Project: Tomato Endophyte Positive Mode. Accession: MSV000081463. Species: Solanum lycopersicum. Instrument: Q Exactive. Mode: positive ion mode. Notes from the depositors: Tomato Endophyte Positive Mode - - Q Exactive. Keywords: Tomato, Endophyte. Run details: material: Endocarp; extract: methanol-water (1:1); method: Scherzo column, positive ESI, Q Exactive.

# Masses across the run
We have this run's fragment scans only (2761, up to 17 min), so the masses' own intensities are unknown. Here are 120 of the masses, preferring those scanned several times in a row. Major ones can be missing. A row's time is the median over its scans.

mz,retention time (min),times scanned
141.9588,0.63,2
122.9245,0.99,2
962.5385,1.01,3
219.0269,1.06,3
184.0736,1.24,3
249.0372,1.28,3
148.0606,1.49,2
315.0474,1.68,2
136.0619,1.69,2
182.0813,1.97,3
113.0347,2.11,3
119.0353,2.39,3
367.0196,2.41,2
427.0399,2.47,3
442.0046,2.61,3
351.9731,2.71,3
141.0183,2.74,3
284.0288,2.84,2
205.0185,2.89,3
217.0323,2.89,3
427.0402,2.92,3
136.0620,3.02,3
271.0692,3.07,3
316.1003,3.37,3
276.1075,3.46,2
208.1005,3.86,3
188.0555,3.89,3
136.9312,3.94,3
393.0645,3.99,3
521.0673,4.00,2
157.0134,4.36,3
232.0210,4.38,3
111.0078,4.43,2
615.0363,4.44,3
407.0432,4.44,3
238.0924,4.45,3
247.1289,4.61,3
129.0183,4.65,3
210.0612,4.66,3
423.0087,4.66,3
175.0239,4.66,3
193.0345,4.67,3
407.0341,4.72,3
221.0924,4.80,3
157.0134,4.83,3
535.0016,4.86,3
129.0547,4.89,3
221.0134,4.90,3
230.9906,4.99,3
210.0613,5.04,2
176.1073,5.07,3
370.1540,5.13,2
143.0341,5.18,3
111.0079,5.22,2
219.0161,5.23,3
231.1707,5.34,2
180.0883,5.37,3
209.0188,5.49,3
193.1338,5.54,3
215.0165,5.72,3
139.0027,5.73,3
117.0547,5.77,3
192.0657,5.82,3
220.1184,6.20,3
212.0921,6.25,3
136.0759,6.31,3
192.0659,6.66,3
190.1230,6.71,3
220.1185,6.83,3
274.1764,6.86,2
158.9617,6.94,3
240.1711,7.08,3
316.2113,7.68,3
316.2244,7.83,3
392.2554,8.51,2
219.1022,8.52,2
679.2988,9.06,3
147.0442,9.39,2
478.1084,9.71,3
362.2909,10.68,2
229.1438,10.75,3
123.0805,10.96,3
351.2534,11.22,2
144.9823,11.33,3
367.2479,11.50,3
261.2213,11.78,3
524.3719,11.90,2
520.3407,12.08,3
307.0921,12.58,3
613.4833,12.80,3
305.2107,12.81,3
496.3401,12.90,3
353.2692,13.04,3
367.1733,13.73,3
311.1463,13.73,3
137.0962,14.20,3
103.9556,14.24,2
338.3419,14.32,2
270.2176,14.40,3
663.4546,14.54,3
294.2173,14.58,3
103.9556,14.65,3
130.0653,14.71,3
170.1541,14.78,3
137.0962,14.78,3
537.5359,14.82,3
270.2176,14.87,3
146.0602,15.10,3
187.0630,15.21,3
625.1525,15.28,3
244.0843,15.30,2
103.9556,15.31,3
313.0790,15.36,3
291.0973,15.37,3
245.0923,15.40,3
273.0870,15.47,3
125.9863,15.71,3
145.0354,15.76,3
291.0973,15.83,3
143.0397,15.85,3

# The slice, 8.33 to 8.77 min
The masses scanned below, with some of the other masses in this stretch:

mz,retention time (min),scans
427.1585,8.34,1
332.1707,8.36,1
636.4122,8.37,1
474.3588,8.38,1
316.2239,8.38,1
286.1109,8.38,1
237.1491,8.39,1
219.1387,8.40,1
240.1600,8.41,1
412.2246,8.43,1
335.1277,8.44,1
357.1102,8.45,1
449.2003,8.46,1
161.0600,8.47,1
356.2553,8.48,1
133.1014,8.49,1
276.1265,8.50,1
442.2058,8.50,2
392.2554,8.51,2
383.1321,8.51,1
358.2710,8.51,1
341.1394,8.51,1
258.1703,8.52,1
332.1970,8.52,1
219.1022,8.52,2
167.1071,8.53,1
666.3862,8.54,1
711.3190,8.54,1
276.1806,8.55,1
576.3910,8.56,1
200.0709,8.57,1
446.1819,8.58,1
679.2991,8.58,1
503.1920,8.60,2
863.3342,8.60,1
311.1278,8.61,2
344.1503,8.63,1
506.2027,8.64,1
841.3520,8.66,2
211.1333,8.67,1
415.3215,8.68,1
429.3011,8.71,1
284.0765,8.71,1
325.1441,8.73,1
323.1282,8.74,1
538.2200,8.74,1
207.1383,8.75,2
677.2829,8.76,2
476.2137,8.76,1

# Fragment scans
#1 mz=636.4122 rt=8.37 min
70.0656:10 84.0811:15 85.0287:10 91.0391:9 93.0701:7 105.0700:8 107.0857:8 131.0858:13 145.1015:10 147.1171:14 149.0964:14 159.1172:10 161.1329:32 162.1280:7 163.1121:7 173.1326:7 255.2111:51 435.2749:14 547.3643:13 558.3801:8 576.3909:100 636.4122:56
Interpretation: Likely formula C35H57NO9 ([M+H]+, ion C35H58NO9+). Class: Steroids and steroid derivatives.
Ranked candidates for C35H57NO9 [M+H]+:
- CC(=O)OC1CC(C)CNC12OC1CC3C4CCC5CC(OC6OC(CO)C(O)C(O)C6O)CCC5(C)C4CCC3(C)C1C2C (in silico), p=0.18
- not listed, p=0.82
Assigned peaks:
- 636.4122: C35H58NO9+ (precursor)
- 576.3909: C33H54NO7+ (loss of C2H4O2)
- 558.3801: C33H52NO6+ (loss of C2H6O3)
- 547.3643: C32H51O7+ (loss of C3H7NO2)
- 435.2749: C25H39O6+
- 255.2111: C19H27+
- 173.1326: C13H17+
- 163.1121: C11H15O+
- 162.1280: C11H16N+
- 161.1329: C12H17+
- 159.1172: C12H15+
- 149.0964: C10H13O+
- 147.1171: C11H15+
- 145.1015: C11H13+
- 131.0858: C10H11+
- 107.0857: C8H11+
- 105.0700: C8H9+
- 93.0701: C7H9+
- 91.0391: C3H7O3+
- 85.0287: C4H5O2+
- 84.0811: C5H10N+
- 70.0656: C4H8N+

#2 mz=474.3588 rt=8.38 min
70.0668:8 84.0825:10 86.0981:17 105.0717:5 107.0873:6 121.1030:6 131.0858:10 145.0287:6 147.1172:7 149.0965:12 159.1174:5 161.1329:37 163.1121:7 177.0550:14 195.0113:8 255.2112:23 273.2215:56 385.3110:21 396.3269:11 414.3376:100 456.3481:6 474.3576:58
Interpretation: Ion formula C29H48NO4+; adduct and structure open. Class: Steroids and steroid derivatives.
Assigned peaks:
- 474.3576: C29H48NO4+ (precursor)
- 456.3481: C29H46NO3+ (loss of H2O)
- 414.3376: C27H44NO2+ (loss of C2H4O2)
- 396.3269: C27H42NO+ (loss of C2H6O3)
- 385.3110: C26H41O2+ (loss of C3H7NO2)
- 273.2215: C19H29O+
- 255.2112: C19H27+
- 177.0550: C10H9O3+
- 163.1121: C11H15O+
- 161.1329: C12H17+
- 159.1174: C12H15+
- 149.0965: C10H13O+
- 147.1172: C11H15+
- 145.0287: C9H5O2+
- 131.0858: C10H11+

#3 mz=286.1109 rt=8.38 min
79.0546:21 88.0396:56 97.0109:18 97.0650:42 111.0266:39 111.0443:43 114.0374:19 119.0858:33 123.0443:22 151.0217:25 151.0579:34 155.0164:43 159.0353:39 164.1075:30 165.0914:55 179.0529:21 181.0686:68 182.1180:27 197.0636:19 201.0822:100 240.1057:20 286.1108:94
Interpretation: Likely formula C13H19NO4S ([M+H]+, ion C13H20NO4S+). Class: Carboxylic acids and derivatives.
Assigned peaks:
- 286.1108: C13H20NO4S+ (precursor)
- 240.1057: C12H18NO2S+ (loss of CH2O2)
- 197.0636: C10H13O2S+ (loss of C3H7NO2)
- 182.1180: C10H16NO2+
- 181.0686: C10H13OS+
- 179.0529: C10H11OS+
- 165.0914: C10H13O2+
- 164.1075: C10H14NO+
- 155.0164: C7H7O2S+
- 151.0579: C9H11S+
- 151.0217: C8H7OS+
- 123.0443: C7H7O2+
- 119.0858: C9H11+
- 114.0374: C5H8NS+
- 111.0443: C6H7O2+
- 111.0266: C6H7S+
- 97.0650: C6H9O+
- 97.0109: C5H5S+
- 88.0396: C3H6NO2+
- 79.0546: C6H7+

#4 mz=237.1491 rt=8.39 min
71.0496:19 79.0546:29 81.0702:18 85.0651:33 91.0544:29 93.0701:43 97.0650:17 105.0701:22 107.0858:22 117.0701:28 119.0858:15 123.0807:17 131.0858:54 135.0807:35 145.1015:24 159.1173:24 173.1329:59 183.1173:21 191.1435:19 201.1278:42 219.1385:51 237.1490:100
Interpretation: Level 3: related to the [M+H]+ ion of 8-[3-oxo-2-[(E)-pent-2-enyl]cyclopenten-1-yl]octanoic acid, CCC=CCC1=C(CCCCCCCC(=O)O)CCC1=O, with -C4H8 (-56.0626 Da). So [M+H]+ of C14H20O3. The formula is firmer than the structure.
Assigned peaks:
- 237.1490: C14H21O3+ (precursor)
- 219.1385: C14H19O2+ (loss of H2O)
- 201.1278: C14H17O+ (loss of 2 H2O)
- 191.1435: C13H19O+ (loss of CH2O2)
- 183.1173: C14H15+ (loss of 3 H2O)
- 173.1329: C13H17+ (loss of CH2O2 + H2O)
- 159.1173: C12H15+ (loss of C2H6O3)
- 145.1015: C11H13+ (loss of C3H8O3)
- 135.0807: C9H11O+
- 131.0858: C10H11+
- 123.0807: C8H11O+
- 119.0858: C9H11+
- 117.0701: C9H9+
- 107.0858: C8H11+
- 105.0701: C8H9+
- 97.0650: C6H9O+
- 93.0701: C7H9+
- 91.0544: C7H7+
- 81.0702: C6H9+
- 79.0546: C6H7+

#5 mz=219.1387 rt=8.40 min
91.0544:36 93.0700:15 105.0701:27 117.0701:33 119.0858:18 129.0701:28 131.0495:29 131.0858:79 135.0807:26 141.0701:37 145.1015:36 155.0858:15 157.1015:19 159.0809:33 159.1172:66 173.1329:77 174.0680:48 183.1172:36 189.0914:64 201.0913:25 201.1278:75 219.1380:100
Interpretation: Appears at about the same time as scan 4, and together they fit one molecule, C14H20O3, as [M+H]+ there and [M+H-H2O]+ here. The ion is then C14H19O2+.
Assigned peaks:
- 219.1380: C14H19O2+ (precursor)
- 201.1278: C14H17O+ (loss of H2O)
- 189.0914: C12H13O2+ (loss of C2H6)
- 183.1172: C14H15+ (loss of 2 H2O)
- 173.1329: C13H17+ (loss of CH2O2)
- 159.1172: C12H15+ (loss of C2H4O2)
- 159.0809: C11H11O+ (loss of C3H8O)
- 157.1015: C12H13+ (loss of C2H6O2)
- 155.0858: C12H11+
- 145.1015: C11H13+ (loss of C3H6O2)
- 141.0701: C11H9+
- 135.0807: C9H11O+ (loss of C5H8O)
- 131.0858: C10H11+ (loss of C4H8O2)
- 131.0495: C9H7O+ (loss of C5H12O)
- 129.0701: C10H9+ (loss of C4H10O2)
- 119.0858: C9H11+
- 117.0701: C9H9+
- 105.0701: C8H9+
- 93.0700: C7H9+
- 91.0544: C7H7+

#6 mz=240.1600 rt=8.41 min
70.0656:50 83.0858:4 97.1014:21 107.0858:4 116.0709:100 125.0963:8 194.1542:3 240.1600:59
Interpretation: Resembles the [M+H-H2O]+ spectrum of 3-hydroxylauroyl proline (CCCCCCCCCC(O)CC(=O)N1CCCC1C(=O)O, m/z 296.2220); the precursor differs by -C4H8. That gives C13H22NO3+. The formula is firmer than the structure.
Assigned peaks:
- 240.1600: C13H22NO3+ (precursor)
- 194.1542: C12H20NO+ (loss of CH2O2)
- 125.0963: C8H13O+
- 116.0709: C5H10NO2+
- 107.0858: C8H11+
- 97.1014: C7H13+
- 83.0858: C6H11+
- 70.0656: C4H8N+

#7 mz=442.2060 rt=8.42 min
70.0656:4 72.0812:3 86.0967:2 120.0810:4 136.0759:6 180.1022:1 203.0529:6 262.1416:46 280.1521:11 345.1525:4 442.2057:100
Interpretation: Likely formula C19H33NO9 ([M+Na]+, ion C19H33NNaO9+).
Assigned peaks:
- 442.2057: C19H33NNaO9+ (precursor)
- 345.1525: C14H26NaO8+ (loss of C5H7NO)
- 280.1521: C13H23NNaO4+
- 262.1416: C13H21NNaO3+
- 203.0529: C6H12NaO6+
- 136.0759: C8H10NO+
- 120.0810: C8H10N+
- 86.0967: C5H12N+
- 72.0812: C4H10N+
- 70.0656: C4H8N+

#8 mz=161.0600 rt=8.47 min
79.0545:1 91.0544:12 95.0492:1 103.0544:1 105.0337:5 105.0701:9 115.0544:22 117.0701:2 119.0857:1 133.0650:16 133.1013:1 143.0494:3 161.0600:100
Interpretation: Ion formula C10H9O2+; adduct and structure open.
Assigned peaks:
- 161.0600: C10H9O2+ (precursor)
- 143.0494: C10H7O+ (loss of H2O)
- 133.0650: C9H9O+ (loss of CO)
- 117.0701: C9H9+ (loss of CO2)
- 115.0544: C9H7+ (loss of CH2O2)
- 105.0701: C8H9+ (loss of C2O2)
- 105.0337: C7H5O+ (loss of C3H4O)
- 103.0544: C8H7+ (loss of C2H2O2)
- 91.0544: C7H7+ (loss of C3H2O2)
- 79.0545: C6H7+ (loss of C4H2O2)

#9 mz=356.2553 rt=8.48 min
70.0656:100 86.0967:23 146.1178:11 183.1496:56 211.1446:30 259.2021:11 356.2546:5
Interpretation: Likely formula C18H33N3O4 ([M+H]+, ion C18H34N3O4+). Class: Carboxylic acids and derivatives.
Ranked candidates for C18H33N3O4 [M+H]+:
- CCC(C)C(NC(=O)C1CCCN1)C(=O)NC(CC(C)C)C(=O)OC (in silico), p=0.05
- COC(=O)C(CC(C)C)NC(=O)C(CC(C)C)NC(=O)C1CCCN1 (in silico), p=0.03
- CCC(C)C(NC(=O)C1CCCN1)C(=O)NC(C(=O)OC)C(C)CC (in silico), p=0.03
- not listed, p=0.89
Assigned peaks:
- 356.2546: C18H34N3O4+ (precursor)
- 259.2021: C13H27N2O3+ (loss of C5H7NO)
- 211.1446: C11H19N2O2+
- 183.1496: C10H19N2O+
- 146.1178: C7H16NO2+
- 86.0967: C5H12N+
- 70.0656: C4H8N+

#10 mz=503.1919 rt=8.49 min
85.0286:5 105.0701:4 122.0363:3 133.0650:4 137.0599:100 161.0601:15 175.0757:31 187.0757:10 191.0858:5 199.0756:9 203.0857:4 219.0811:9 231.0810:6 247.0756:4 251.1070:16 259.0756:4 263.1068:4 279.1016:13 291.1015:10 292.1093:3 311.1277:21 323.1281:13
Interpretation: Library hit: Dehydrodiconiferyl alcohol 4-O-beta-D-glucopyranoside; C26H32O11; [M+H-H2O]+; COc1cc(C2Oc3c(OC)cc(C=CCO)cc3C2CO)ccc1OC1OC(CO)C(O)C(O)C1O. Regioisomers cannot be ruled out by MS2. Compound class: 2-arylbenzofuran flavonoids.
Assigned peaks:
- 323.1281: C20H19O4+
- 311.1277: C19H19O4+
- 291.1015: C19H15O3+
- 279.1016: C18H15O3+
- 263.1068: C18H15O2+
- 259.0756: C18H11O2+
- 251.1070: C17H15O2+
- 247.0756: C17H11O2+
- 231.0810: C17H11O+
- 219.0811: C16H11O+
- 203.0857: C16H11+
- 199.0756: C13H11O2+
- 191.0858: C15H11+
- 187.0757: C12H11O2+
- 175.0757: C11H11O2+
- 161.0601: C10H9O2+
- 137.0599: C8H9O2+
- 133.0650: C9H9O+
- 105.0701: C8H9+
- 85.0286: C4H5O2+

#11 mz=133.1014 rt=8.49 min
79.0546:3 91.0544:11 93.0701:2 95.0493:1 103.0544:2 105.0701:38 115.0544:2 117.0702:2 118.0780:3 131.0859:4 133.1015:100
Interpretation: Ion formula C10H13+; adduct and structure open.
Assigned peaks:
- 133.1015: C10H13+ (precursor)
- 117.0702: C9H9+ (loss of CH4)
- 105.0701: C8H9+ (loss of C2H4)
- 103.0544: C8H7+ (loss of C2H6)
- 93.0701: C7H9+ (loss of C3H4)
- 91.0544: C7H7+ (loss of C3H6)
- 79.0546: C6H7+ (loss of C4H6)

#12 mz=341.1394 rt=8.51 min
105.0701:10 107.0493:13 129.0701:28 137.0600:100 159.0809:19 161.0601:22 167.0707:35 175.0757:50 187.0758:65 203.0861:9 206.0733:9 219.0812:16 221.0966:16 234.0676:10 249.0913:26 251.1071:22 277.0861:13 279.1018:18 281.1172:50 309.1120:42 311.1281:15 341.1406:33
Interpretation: Ion formula C20H21O5+; adduct and structure open.
Assigned peaks:
- 341.1406: C20H21O5+ (precursor)
- 311.1281: C19H19O4+ (loss of CH2O)
- 309.1120: C19H17O4+ (loss of CH4O)
- 281.1172: C18H17O3+ (loss of C2H4O2)
- 279.1018: C18H15O3+ (loss of C2H6O2)
- 277.0861: C18H13O3+
- 251.1071: C17H15O2+ (loss of C3H6O3)
- 249.0913: C17H13O2+ (loss of C3H8O3)
- 234.0676: C16H10O2+•
- 221.0966: C16H13O+
- 219.0812: C16H11O+
- 203.0861: C16H11+
- 187.0758: C12H11O2+
- 175.0757: C11H11O2+
- 167.0707: C9H11O3+
- 161.0601: C10H9O2+
- 159.0809: C11H11O+
- 137.0600: C8H9O2+
- 129.0701: C10H9+
- 107.0493: C7H7O+
- 105.0701: C8H9+

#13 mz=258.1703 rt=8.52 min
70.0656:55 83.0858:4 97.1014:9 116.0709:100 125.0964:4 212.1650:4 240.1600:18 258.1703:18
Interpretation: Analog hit: 3-hydroxyundecanoyl proline | CCCCCCCCC(O)CC(=O)N1CCCC1C(=O)O | [M+H]+ | delta -42.0470 | -C3H6. So [M+H]+ of C13H23NO4. Suggests C3H6 fewer (shorter chain).
Assigned peaks:
- 258.1703: C13H24NO4+ (precursor)
- 240.1600: C13H22NO3+ (loss of H2O)
- 212.1650: C12H22NO2+ (loss of CH2O2)
- 125.0964: C8H13O+
- 116.0709: C5H10NO2+
- 97.1014: C7H13+
- 83.0858: C6H11+
- 70.0656: C4H8N+

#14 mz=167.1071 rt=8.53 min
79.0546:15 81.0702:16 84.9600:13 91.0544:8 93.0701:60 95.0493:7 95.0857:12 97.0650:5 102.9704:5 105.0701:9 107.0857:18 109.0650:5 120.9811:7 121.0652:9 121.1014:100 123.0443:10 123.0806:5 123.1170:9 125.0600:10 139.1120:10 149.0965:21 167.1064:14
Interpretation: Ion formula C10H15O2+; adduct and structure open.
Assigned peaks:
- 167.1064: C10H15O2+ (precursor)
- 149.0965: C10H13O+ (loss of H2O)
- 139.1120: C9H15O+ (loss of CO)
- 125.0600: C7H9O2+ (loss of C3H6)
- 123.1170: C9H15+ (loss of CO2)
- 123.0806: C8H11O+ (loss of C2H4O)
- 123.0443: C7H7O2+ (loss of C3H8)
- 121.1014: C9H13+ (loss of CH2O2)
- 121.0652: C8H9O+ (loss of C2H6O)
- 109.0650: C7H9O+ (loss of C3H6O)
- 107.0857: C8H11+ (loss of C2H4O2)
- 105.0701: C8H9+ (loss of C2H6O2)
- 97.0650: C6H9O+ (loss of C4H6O)
- 95.0857: C7H11+ (loss of C3H4O2)
- 95.0493: C6H7O+ (loss of C4H8O)
- 93.0701: C7H9+ (loss of C3H6O2)
- 91.0544: C7H7+ (loss of C3H8O2)
- 81.0702: C6H9+ (loss of C4H6O2)
- 79.0546: C6H7+ (loss of C4H8O2)

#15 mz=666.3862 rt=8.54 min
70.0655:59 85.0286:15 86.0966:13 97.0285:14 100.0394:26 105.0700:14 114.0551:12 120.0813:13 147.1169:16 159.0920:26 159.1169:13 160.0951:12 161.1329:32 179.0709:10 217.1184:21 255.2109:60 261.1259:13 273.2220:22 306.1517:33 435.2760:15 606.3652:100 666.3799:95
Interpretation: Precursor loses C2H4O2 to 606.3652. Low-mass fragments fit 161.1329 C12H17+, 159.1169 C12H15+, 159.0920 C10H11N2+, 147.1169 C11H15+, 120.0813 C8H10N+, 114.0551 C5H8NO2+, 105.0700 C8H9+, 100.0394 C4H6NO2+, 97.0285 C5H5O2+, 86.0966 C5H12N+, 85.0286 C4H5O2+, 70.0655 C4H8N+. Commonly read as 159.0920 (tryptophan immonium), 70.0655 (proline immonium), though other structures fit.

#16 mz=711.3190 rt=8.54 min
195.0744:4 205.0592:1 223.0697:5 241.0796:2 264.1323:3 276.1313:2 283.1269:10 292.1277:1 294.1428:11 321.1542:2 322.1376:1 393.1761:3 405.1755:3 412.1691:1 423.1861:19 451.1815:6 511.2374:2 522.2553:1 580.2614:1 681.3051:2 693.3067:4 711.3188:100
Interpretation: Likely formula C29H48N6O13 ([M+Na]+, ion C29H48N6NaO13+). Class: Carboxylic acids and derivatives. Another ion of the same compound would help confirm this.
Assigned peaks:
- 711.3188: C29H48N6NaO13+ (precursor)
- 693.3067: C29H46N6NaO12+ (loss of H2O)
- 681.3051: C28H46N6NaO12+ (loss of CH2O)
- 294.1428: C12H21N3NaO4+
- 292.1277: C12H19N3NaO4+
- 264.1323: C11H19N3NaO3+
- 241.0796: C8H14N2NaO5+
- 205.0592: C8H10N2NaO3+
- 195.0744: C7H12N2NaO3+

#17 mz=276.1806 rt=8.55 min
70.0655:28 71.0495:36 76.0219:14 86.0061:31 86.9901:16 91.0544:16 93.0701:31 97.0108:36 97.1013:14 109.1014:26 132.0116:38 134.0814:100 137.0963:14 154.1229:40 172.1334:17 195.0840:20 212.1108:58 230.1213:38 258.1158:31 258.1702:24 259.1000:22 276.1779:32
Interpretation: Best ion formula, uncertain: C13H26NO5+.
Assigned peaks:
- 276.1779: C13H26NO5+ (precursor)
- 258.1702: C13H24NO4+ (loss of H2O)
- 172.1334: C9H18NO2+
- 154.1229: C9H16NO+
- 137.0963: C9H13O+
- 134.0814: C5H12NO3+
- 109.1014: C8H13+
- 97.1013: C7H13+
- 93.0701: C7H9+
- 91.0544: C7H7+
- 71.0495: C4H7O+
- 70.0655: C4H8N+

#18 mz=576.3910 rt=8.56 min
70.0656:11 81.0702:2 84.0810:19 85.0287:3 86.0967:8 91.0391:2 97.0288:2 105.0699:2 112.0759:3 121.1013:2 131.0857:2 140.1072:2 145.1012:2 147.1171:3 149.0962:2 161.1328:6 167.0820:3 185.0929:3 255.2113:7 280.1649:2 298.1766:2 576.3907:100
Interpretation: Likely formula C33H53NO7 ([M+H]+, ion C33H54NO7+). Class: Steroids and steroid derivatives.
Ranked candidates for C33H53NO7 [M+H]+:
- 3beta-{O-glucopyranosyloxy}-22alphaN-spirosol-5-ene, CC1CCC2(NC1)OC1CC3C4CC=C5CC(OC6OC(CO)C(O)C(O)C6O)CCC5(C)C4CCC3(C)C1C2C, p=0.13
- not listed, p=0.87
Assigned peaks:
- 576.3907: C33H54NO7+ (precursor)
- 298.1766: C16H26O5+•
- 255.2113: C19H27+
- 161.1328: C12H17+
- 149.0962: C10H13O+
- 147.1171: C11H15+
- 145.1012: C11H13+
- 140.1072: C8H14NO+
- 131.0857: C10H11+
- 121.1013: C9H13+
- 112.0759: C6H10NO+
- 105.0699: C8H9+
- 97.0288: C5H5O2+
- 91.0391: C3H7O3+
- 86.0967: C5H12N+
- 85.0287: C4H5O2+
- 84.0810: C5H10N+
- 81.0702: C6H9+
- 70.0656: C4H8N+

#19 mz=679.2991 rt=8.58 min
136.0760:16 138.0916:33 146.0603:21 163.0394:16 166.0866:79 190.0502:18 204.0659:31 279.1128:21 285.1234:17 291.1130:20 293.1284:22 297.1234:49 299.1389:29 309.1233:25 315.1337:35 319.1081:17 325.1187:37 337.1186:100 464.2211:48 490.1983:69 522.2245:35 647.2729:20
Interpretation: Tentatively Hv-NCC-1, COC(=O)C1C(=O)c2c([nH]c(Cc3[nH]c(C=O)c(C)c3CCO)c2C)C1c1[nH]c(CC2NC(=O)C(C(O)CO)=C2C)c(C)c1CCC(=O)O (C35H42N4O10, [M+H]+). Class: Tetrapyrroles and derivatives.
Ranked candidates for C35H42N4O10 [M+H]+:
- Hv-NCC-1, COC(=O)C1C(=O)c2c([nH]c(Cc3[nH]c(C=O)c(C)c3CCO)c2C)C1c1[nH]c(CC2NC(=O)C(C(O)CO)=C2C)c(C)c1CCC(=O)O, p=0.58
- not listed, p=0.42
Assigned peaks:
- 647.2729: C34H39N4O9+ (loss of CH4O)
- 522.2245: C28H32N3O7+
- 490.1983: C27H28N3O6+
- 337.1186: C19H17N2O4+
- 325.1187: C18H17N2O4+
- 319.1081: C19H15N2O3+
- 315.1337: C17H19N2O4+
- 309.1233: C18H17N2O3+
- 299.1389: C17H19N2O3+
- 297.1234: C17H17N2O3+
- 293.1284: C18H17N2O2+
- 291.1130: C18H15N2O2+
- 285.1234: C16H17N2O3+
- 279.1128: C17H15N2O2+
- 204.0659: C11H10NO3+
- 190.0502: C10H8NO3+
- 166.0866: C9H12NO2+
- 163.0394: C9H7O3+
- 146.0603: C9H8NO+
- 138.0916: C8H12NO+
- 136.0760: C8H10NO+

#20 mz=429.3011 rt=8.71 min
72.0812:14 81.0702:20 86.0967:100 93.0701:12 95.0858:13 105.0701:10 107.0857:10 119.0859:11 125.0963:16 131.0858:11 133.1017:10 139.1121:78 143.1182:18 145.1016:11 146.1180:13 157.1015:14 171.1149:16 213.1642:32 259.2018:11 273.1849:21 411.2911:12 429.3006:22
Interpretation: Precursor loses H2O to 411.2911. Low-mass fragments fit 157.1015 C12H13+, 146.1180 C7H16NO2+, 145.1016 C11H13+, 143.1182 C7H15N2O+, 139.1121 C9H15O+, 133.1017 C10H13+, 131.0858 C10H11+, 125.0963 C8H13O+, 119.0859 C9H11+, 107.0857 C8H11+, 105.0701 C8H9+, 95.0858 C7H11+, 93.0701 C7H9+, 86.0967 C5H12N+, 81.0702 C6H9+, 72.0812 C4H10N+. Commonly read as 86.0967 (leucine or isoleucine immonium), though other structures fit. Candidate ion formulas, none certain: C20H41N6O2S+ 0.29.

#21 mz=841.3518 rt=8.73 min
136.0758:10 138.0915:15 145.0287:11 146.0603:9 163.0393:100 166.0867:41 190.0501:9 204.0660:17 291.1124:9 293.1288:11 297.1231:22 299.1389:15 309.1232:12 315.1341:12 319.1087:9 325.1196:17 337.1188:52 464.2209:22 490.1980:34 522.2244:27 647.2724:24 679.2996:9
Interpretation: Tentatively COC(=O)C1C(=O)c2c([nH]c(Cc3[nH]c(C=O)c(C)c3CCOC3OC(CO)C(O)C(O)C3O)c2C)C1c1[nH]c(CC2NC(=O)C(C(O)CO)=C2C)c(C)c1CCC(=O)O or a related isomer (C41H52N4O15, [M+H]+). Class: Tetrapyrroles and derivatives.
Assigned peaks:
- 679.2996: C35H43N4O10+
- 522.2244: C28H32N3O7+
- 490.1980: C27H28N3O6+
- 337.1188: C19H17N2O4+
- 325.1196: C18H17N2O4+
- 315.1341: C17H19N2O4+
- 309.1232: C18H17N2O3+
- 299.1389: C17H19N2O3+
- 297.1231: C17H17N2O3+
- 293.1288: C18H17N2O2+
- 291.1124: C18H15N2O2+
- 204.0660: C11H10NO3+
- 190.0501: C10H8NO3+
- 166.0867: C9H12NO2+
- 163.0393: C9H7O3+
- 146.0603: C9H8NO+
- 145.0287: C9H5O2+
- 138.0915: C8H12NO+
- 136.0758: C8H10NO+

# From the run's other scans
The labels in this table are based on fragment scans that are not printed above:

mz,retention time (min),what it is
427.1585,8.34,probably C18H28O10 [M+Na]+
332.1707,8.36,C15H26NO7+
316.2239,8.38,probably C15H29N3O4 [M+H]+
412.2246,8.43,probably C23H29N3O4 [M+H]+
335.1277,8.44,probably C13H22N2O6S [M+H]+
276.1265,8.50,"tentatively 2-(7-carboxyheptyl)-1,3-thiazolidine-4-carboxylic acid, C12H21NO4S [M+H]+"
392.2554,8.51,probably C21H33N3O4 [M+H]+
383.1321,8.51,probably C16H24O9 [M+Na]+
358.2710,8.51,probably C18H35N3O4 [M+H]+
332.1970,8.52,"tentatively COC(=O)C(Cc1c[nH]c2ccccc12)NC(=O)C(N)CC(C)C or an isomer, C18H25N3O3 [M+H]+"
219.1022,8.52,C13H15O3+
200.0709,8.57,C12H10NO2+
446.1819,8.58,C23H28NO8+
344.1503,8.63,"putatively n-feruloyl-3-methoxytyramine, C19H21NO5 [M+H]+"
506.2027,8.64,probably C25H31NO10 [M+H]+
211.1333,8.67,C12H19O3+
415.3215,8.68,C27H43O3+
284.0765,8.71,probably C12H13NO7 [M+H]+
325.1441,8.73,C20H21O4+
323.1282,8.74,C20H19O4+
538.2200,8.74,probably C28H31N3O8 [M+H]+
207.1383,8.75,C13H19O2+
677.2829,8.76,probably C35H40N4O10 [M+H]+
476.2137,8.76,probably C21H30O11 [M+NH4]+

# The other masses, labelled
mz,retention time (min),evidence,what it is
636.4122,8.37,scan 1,probably C35H57NO9 [M+H]+
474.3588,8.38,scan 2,C29H48NO4+
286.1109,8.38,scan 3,probably C13H19NO4S [M+H]+
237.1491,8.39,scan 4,probably C14H20O3 [M+H]+
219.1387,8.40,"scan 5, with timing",probably [M+H-H2O]+ of the molecule that gives 237.1491 (C14H20O3)
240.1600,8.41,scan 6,C13H22NO3+
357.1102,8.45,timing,probably [M+Na]+ of the molecule that gives 335.1277 (C13H22N2O6S)
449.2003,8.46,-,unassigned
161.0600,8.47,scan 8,C10H9O2+
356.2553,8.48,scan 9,probably C18H33N3O4 [M+H]+
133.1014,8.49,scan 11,C10H13+
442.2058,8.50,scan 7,probably C19H33NO9 [M+Na]+
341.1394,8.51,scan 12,C20H21O5+
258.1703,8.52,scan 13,probably C13H23NO4 [M+H]+
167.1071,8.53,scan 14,C10H15O2+
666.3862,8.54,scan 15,unassigned
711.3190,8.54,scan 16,probably C29H48N6O13 [M+Na]+
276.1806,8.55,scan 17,tentatively C13H26NO5+
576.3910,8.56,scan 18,probably C33H53NO7 [M+H]+
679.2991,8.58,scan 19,"tentatively Hv-NCC-1, C35H42N4O10 [M+H]+"
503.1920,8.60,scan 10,"putatively Dehydrodiconiferyl alcohol 4-O-beta-D-glucopyranoside or an isomer, C26H32O11 [M+H-H2O]+"
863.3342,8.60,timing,probably [M+Na]+ of the molecule that gives 841.3520 (C41H52N4O15)
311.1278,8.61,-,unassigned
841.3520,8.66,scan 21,"tentatively COC(=O)C1C(=O)c2c([nH]c(Cc3[nH]c(C=O)c(C)c3CCOC3OC(CO)C(O)C(O)C3O)c2C)C1c1[nH]c(CC2NC(=O)C(C(O)CO)=C2C)c(C)c1CCC(=O)O or an isomer, C41H52N4O15 [M+H]+"
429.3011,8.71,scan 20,unassigned

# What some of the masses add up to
- At 8.39 min, 2 masses probably come from one molecule, C14H20O3: 237.1491 [M+H]+ and 219.1387 [M+H-H2O]+.
- At 8.44 min, 2 masses probably come from one molecule, C13H22N2O6S: 335.1277 [M+H]+ and 357.1102 [M+Na]+.
- At 8.66 min, 2 masses probably come from one molecule, tentatively COC(=O)C1C(=O)c2c([nH]c(Cc3[nH]c(C=O)c(C)c3CCOC3OC(CO)C(O)C(O)C3O)c2C)C1c1[nH]c(CC2NC(=O)C(C(O)CO)=C2C)c(C)c1CCC(=O)O or an isomer (C41H52N4O15): 841.3520 [M+H]+ and 863.3342 [M+Na]+.